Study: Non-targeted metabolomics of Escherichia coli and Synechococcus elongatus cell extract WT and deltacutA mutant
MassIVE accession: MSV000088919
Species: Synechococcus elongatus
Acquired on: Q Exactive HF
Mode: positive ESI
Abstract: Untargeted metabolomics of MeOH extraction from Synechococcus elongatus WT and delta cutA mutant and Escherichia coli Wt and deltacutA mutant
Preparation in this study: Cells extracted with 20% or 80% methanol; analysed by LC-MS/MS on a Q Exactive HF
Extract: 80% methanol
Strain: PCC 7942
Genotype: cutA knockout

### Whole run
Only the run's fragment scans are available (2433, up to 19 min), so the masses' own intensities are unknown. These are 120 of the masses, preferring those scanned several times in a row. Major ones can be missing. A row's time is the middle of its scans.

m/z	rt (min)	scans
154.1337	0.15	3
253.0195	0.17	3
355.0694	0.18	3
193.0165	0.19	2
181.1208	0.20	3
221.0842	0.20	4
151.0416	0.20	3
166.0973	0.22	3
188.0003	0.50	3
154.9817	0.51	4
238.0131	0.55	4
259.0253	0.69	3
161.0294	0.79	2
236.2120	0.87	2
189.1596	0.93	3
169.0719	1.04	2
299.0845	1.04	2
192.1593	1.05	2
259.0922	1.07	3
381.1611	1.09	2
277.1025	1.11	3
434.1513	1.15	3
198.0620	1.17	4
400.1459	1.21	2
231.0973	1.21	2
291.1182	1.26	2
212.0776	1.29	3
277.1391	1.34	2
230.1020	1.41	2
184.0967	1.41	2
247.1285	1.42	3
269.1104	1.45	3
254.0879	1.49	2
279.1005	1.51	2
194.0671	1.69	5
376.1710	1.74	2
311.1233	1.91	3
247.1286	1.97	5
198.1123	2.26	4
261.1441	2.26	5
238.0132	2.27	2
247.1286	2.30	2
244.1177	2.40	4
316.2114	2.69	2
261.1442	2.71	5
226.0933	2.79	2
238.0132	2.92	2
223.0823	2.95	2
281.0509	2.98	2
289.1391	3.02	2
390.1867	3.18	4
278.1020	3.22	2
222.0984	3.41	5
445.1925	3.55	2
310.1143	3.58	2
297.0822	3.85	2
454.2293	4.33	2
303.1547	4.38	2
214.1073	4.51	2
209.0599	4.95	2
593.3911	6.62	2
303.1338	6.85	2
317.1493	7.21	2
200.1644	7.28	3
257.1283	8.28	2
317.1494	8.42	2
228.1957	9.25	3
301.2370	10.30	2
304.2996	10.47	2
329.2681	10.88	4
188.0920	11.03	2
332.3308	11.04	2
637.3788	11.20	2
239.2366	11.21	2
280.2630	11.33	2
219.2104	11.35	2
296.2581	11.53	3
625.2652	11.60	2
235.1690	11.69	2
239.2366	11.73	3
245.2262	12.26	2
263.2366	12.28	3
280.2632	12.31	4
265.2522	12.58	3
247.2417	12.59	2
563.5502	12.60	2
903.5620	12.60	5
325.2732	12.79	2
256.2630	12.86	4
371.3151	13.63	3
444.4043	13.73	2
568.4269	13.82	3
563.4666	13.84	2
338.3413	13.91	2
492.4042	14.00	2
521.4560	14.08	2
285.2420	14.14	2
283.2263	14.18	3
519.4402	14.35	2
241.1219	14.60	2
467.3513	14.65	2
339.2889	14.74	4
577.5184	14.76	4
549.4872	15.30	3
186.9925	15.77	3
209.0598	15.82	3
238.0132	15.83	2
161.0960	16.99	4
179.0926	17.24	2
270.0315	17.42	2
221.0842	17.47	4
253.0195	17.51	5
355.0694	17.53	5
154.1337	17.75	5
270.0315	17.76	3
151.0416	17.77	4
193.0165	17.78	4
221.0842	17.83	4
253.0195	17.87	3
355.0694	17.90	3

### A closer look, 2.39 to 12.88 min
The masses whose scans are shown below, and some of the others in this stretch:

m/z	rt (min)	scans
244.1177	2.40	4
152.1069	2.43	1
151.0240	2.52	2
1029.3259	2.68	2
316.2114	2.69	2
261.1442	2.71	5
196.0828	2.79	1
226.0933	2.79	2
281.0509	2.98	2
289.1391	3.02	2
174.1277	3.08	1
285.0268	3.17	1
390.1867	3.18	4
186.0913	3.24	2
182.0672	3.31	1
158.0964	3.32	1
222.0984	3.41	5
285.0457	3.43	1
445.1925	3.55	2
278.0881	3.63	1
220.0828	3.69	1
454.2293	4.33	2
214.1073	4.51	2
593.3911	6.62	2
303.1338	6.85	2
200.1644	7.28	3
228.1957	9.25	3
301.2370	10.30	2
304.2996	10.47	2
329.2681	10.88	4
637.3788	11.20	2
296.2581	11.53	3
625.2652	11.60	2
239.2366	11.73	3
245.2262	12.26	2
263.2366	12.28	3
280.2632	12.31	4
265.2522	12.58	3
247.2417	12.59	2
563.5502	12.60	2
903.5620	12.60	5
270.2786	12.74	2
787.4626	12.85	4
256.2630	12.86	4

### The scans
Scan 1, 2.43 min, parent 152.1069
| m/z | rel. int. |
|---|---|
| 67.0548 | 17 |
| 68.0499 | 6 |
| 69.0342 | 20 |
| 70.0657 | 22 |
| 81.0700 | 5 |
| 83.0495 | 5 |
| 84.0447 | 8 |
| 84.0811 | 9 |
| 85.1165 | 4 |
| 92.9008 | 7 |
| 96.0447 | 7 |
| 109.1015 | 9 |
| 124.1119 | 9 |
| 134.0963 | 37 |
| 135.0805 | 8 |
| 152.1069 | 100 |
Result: Composition C9H14NO+; not identified further.
Annotated peaks:
152.1069: C9H14NO+ precursor
135.0805: C9H11O+ loss of NH3
134.0963: C9H12N+ loss of H2O
124.1119: C8H14N+ loss of CO
109.1015: C8H13+ loss of HNCO
96.0447: C5H6NO+ loss of C4H8
84.0811: C5H10N+ loss of C4H4O
84.0447: C4H6NO+ loss of C5H8
83.0495: C5H7O+ loss of C4H7N
81.0700: C6H9+ loss of C3H5NO
70.0657: C4H8N+ loss of C5H6O
69.0342: C4H5O+ loss of C5H9N
68.0499: C4H6N+ loss of C5H8O
67.0548: C5H7+ loss of C4H7NO

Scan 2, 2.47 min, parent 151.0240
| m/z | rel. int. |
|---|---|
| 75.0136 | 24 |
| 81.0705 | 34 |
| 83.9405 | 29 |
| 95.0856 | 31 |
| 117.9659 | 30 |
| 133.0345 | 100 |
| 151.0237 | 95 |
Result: Formula: undetermined. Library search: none.

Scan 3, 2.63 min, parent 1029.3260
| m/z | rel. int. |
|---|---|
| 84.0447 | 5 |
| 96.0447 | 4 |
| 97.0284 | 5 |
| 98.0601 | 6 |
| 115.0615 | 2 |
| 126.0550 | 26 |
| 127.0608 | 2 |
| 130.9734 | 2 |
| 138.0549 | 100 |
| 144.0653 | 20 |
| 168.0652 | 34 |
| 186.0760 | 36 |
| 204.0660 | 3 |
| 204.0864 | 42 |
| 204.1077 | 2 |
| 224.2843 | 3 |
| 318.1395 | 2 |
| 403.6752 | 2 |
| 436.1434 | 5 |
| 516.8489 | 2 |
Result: Fragments with one fitting formula: 144.0653 C6H10NO3+, 138.0549 C7H8NO2+, 126.0550 C6H8NO2+, 98.0601 C5H8NO+, 84.0447 C4H6NO+. Formula: undetermined. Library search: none.

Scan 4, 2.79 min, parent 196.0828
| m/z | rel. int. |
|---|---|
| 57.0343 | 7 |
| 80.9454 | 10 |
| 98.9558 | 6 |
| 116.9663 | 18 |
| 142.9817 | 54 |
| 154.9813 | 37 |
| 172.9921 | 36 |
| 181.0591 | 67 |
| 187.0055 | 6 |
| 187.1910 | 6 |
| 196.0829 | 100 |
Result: Composition C7H10N5O2+; not identified further. May be an in-source fragment.

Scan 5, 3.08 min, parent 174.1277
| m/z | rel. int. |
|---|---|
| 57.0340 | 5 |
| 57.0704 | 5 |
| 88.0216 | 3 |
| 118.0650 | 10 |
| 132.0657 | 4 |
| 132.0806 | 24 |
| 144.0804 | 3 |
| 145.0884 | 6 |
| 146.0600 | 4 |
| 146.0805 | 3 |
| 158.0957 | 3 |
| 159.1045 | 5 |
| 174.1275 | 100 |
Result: Likely 2,2,4-Trimethyl-1,2-dihydroquinoline, CC1=CC(C)(C)Nc2ccccc21 or a close isomer (C12H15N, [M+H]+).
Annotated peaks:
174.1275: C12H16N+ precursor
159.1045: C11H13N+•
145.0884: C10H11N+•
144.0804: C10H10N+ loss of C2H6
132.0806: C9H10N+ loss of C3H6
118.0650: C8H8N+ loss of C4H8
57.0704: C4H9+
Chance of each structure for C12H15N [M+H]+:
2,2,4-Trimethyl-1,2-dihydroquinoline, CC1=CC(C)(C)Nc2ccccc21: 0.38
none of these: 0.62

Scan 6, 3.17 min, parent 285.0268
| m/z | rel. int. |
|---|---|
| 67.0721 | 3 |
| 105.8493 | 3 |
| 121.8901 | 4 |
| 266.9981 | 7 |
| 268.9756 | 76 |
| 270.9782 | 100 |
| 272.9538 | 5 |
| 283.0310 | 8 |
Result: Reads as inorganic or metal-containing ion.

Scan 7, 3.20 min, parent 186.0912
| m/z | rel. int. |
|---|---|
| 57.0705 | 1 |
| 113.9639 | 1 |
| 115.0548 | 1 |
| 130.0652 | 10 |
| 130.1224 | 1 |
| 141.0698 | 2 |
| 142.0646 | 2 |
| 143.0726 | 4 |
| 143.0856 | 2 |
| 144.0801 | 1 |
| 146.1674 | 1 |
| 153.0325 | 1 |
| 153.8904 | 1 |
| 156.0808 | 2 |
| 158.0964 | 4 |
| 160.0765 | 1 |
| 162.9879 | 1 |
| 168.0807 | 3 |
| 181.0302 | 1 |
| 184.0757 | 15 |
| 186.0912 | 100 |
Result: Mass differences fit H2O to 168.0807, CO to 158.0964, CH2O to 156.0808, CH3NO to 141.0698. Ranked ion formulas (unconfirmed): C12H12NO+ 0.96. If C12H12NO+: peaks explained: 168.0807 C12H10N+, 160.0765 C10H10NO+, 158.0964 C11H12N+, 156.0808 C11H10N+, 144.0801 C10H10N+, 143.0856 C11H11+, 142.0646 C10H8N+, 141.0698 C11H9+, 130.0652 C9H8N+, 115.0548 C9H7+. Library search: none.

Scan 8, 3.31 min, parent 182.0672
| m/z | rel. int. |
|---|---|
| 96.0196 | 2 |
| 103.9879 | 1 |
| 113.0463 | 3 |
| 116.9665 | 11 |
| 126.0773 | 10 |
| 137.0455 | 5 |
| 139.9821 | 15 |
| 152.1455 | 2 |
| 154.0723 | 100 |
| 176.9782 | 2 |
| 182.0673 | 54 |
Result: Ion C6H8N5O2+, likely [M+H]+ of C6H7N5O2; structure open.
Annotated peaks:
182.0673: C6H8N5O2+ precursor
154.0723: C5H8N5O+ loss of CO
137.0455: C5H5N4O+ loss of CH3NO
Chance of each structure for C6H7N5O2 [M+H]+:
2-amino-4a,5,7,8-tetrahydropteridine-4,6-dione, NC1=NC(=O)C2NC(=O)CNC2=N1: 0.11
Nc1ncnc(NC=O)c1NC=O (in silico): 0.05
Nc1nc(=O)c2c(c(=O)[nH]1)NCN2: 0.04
2-amino-9-methyl-1,7-dihydropurine-6,8-dione, Cn1c(=O)[nH]c2c(=O)[nH]c(N)nc21: 0.03
none of these: 0.77

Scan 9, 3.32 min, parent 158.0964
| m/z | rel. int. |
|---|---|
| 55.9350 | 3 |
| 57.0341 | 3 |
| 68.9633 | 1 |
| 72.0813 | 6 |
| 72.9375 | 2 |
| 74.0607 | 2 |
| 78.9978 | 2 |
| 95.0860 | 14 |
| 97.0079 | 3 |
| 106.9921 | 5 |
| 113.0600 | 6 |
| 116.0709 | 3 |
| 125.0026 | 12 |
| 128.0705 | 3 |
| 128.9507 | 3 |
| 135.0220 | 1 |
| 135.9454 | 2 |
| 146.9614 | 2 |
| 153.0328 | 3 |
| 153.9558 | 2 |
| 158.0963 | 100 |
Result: Composition C11H12N+; not identified further. May be an in-source fragment.

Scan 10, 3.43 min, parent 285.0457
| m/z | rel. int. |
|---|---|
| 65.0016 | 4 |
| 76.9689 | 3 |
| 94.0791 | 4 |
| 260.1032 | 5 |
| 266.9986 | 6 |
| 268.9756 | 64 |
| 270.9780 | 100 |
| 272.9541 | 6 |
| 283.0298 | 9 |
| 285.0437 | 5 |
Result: Reads as inorganic or metal-containing ion.

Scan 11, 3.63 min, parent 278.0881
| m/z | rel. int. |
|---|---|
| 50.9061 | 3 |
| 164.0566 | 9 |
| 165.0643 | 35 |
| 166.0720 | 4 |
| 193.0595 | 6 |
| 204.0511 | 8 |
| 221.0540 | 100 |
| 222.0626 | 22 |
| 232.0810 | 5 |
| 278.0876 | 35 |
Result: Ranked ion formulas (unconfirmed): C11H20NO3S2+ 0.69. The first would be C11H19NO3S2 as [M+H]+. If C11H20NO3S2+: peaks explained: 222.0626 C8H16NO2S2+, 204.0511 C8H14NOS2+, 164.0566 C6H14NS2+. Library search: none.

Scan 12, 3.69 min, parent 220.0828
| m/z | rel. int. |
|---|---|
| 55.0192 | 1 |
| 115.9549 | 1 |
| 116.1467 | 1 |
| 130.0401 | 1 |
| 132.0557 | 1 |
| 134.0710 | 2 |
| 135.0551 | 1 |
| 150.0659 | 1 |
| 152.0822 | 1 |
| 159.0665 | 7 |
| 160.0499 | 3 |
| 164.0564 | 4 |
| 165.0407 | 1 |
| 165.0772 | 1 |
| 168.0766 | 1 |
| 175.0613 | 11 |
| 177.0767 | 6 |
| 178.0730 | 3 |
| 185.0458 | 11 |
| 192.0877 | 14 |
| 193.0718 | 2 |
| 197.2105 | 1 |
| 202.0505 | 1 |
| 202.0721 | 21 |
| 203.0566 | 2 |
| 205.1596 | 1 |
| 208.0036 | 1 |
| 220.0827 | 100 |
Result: Likely 2-amino-6-propanoyl-3H-pteridin-4-one, CCC(=O)c1cnc2nc(N)[nH]c(=O)c2n1 or a close isomer (C9H9N5O2, [M+H]+). Likely class: Pteridines and derivatives.
Annotated peaks:
220.0827: C9H10N5O2+ precursor
203.0566: C9H7N4O2+ loss of NH3
202.0721: C9H8N5O+ loss of H2O
193.0718: C8H9N4O2+ loss of HCN
192.0877: C8H10N5O+ loss of CO
185.0458: C9H5N4O+ loss of H2O + NH3
178.0730: C7H8N5O+ loss of C2H2O
177.0767: C8H9N4O+ loss of HNCO
175.0613: C8H7N4O+ loss of CH3NO
165.0772: C7H9N4O+ loss of C2HNO
164.0564: C6H6N5O+ loss of C3H4O
160.0499: C8H6N3O+ loss of CH4N2O
159.0665: C8H7N4+ loss of CH3NO2
150.0659: C7H8N3O+ loss of C2H2N2O
134.0710: C7H8N3+ loss of C2H2N2O2
132.0557: C7H6N3+ loss of C2H4N2O2
130.0401: C7H4N3+ loss of C2H6N2O2
Chance of each structure for C9H9N5O2 [M+H]+:
2-amino-6-propanoyl-3H-pteridin-4-one, CCC(=O)c1cnc2nc(N)[nH]c(=O)c2n1: 0.47
Nc1nc2n[nH]c(CC#CCO)c2c(=O)[nH]1: 0.07
none of these: 0.46

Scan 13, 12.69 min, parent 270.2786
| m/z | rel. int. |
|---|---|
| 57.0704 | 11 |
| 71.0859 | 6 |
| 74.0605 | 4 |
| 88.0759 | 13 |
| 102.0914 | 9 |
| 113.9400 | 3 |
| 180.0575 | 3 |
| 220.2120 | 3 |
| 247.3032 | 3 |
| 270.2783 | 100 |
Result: [M+H]+ of C17H35NO; a weak lead is Heptadecanamide, CCCCCCCCCCCCCCCCC(N)=O or something close to it. Likely class: Fatty Acyls.
Annotated peaks:
270.2783: C17H36NO+ precursor
102.0914: C5H12NO+
88.0759: C4H10NO+
74.0605: C3H8NO+
71.0859: C5H11+
57.0704: C4H9+

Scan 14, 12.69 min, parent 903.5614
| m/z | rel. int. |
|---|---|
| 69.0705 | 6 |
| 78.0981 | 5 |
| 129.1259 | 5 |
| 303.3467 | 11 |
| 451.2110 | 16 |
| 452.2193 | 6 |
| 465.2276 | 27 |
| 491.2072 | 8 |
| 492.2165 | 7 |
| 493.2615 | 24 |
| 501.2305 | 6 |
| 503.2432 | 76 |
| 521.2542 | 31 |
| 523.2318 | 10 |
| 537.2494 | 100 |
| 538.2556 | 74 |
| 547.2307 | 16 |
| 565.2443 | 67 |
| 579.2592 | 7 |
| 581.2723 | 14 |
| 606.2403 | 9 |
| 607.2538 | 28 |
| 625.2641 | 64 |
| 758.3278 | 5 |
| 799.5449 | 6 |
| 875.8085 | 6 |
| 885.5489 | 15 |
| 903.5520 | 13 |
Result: [M+H]+ of C55H74N4O7; a weak lead is C=Cc1c(C)c2cc3nc(c4c5nc(cc6[nH]c(cc1[nH]2)c(C)c6CC)C(C)=C5C(=O)OC4(O)C(=O)OC)C(CCC(=O)OCC=C(C)CCCC(C)CCCC(C)CCCC(C)C)C3C or something close to it. Likely class: Tetrapyrroles and derivatives.
Annotated peaks:
565.2443: C33H33N4O5+
538.2556: C29H36N3O7+
537.2494: C32H33N4O4+
523.2318: C28H33N3O7+•
521.2542: C31H37O7+
503.2432: C31H35O6+
501.2305: C32H29N4O2+
493.2615: C31H33N4O2+
491.2072: C29H31O7+
465.2276: C28H33O6+
452.2193: C25H30N3O5+
451.2110: C25H29N3O5+•
69.0705: C5H9+

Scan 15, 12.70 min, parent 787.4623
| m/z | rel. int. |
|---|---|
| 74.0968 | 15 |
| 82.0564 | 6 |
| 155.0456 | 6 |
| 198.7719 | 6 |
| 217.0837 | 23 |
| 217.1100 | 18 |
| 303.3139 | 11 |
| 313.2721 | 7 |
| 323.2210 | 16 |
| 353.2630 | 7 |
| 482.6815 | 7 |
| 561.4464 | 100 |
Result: Fragments with one fitting formula: 155.0456 C6H7N2O3+, 74.0968 C4H12N+. Formula: undetermined. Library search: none.

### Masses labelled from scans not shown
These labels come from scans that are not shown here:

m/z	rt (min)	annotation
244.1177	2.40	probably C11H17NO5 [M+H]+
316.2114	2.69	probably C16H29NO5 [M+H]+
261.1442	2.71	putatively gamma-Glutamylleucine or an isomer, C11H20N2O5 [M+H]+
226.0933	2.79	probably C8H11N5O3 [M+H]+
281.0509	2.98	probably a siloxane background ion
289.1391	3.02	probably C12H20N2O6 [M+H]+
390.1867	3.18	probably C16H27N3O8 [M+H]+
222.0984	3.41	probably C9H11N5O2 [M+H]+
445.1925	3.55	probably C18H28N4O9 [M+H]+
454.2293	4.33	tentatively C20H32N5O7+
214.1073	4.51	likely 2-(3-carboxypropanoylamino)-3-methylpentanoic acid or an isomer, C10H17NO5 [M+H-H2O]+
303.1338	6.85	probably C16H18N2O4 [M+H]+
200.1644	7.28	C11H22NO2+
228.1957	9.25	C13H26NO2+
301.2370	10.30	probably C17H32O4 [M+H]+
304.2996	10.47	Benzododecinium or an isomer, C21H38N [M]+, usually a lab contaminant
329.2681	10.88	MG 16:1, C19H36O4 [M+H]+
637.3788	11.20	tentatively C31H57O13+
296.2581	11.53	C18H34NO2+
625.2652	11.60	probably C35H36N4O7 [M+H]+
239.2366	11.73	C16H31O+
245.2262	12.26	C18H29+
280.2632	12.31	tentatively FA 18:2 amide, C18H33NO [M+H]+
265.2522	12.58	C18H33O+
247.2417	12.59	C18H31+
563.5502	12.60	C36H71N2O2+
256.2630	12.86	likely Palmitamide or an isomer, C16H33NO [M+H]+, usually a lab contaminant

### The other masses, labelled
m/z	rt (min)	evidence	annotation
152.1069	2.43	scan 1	C9H14NO+
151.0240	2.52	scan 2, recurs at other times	unknown (perhaps background, or a peak's tail)
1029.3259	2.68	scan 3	unknown
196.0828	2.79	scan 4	probably C7H10N5O2+
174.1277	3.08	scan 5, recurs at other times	likely 2,2,4-Trimethyl-1,2-dihydroquinoline or an isomer, C12H15N [M+H]+, usually a lab contaminant (perhaps background, or a peak's tail)
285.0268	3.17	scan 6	probably an inorganic or metal-containing ion
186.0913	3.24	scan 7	unknown
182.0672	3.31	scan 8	probably C6H7N5O2 [M+H]+
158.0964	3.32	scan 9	probably C11H12N+
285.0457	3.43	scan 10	probably an inorganic or metal-containing ion
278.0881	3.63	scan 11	unknown
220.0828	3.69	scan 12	likely 2-amino-6-propanoyl-3H-pteridin-4-one or an isomer, C9H9N5O2 [M+H]+
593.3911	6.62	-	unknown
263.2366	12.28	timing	probably [M+H-NH3]+ of the molecule that gives 280.2632 (tentatively FA 18:2 amide)
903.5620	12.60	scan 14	tentatively C=Cc1c(C)c2cc3nc(c4c5nc(cc6[nH]c(cc1[nH]2)c(C)c6CC)C(C)=C5C(=O)OC4(O)C(=O)OC)C(CCC(=O)OCC=C(C)CCCC(C)CCCC(C)CCCC(C)C)C3C or an isomer, C55H74N4O7 [M+H]+
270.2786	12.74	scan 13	tentatively Heptadecanamide or an isomer, C17H35NO [M+H]+, usually a lab contaminant
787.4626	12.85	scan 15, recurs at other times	unknown (perhaps background, or a peak's tail)

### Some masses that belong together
- At 12.31 min, 2 masses probably come from one molecule, tentatively FA 18:2 amide (C18H33NO): 280.2632 [M+H]+ and 263.2366 [M+H-NH3]+.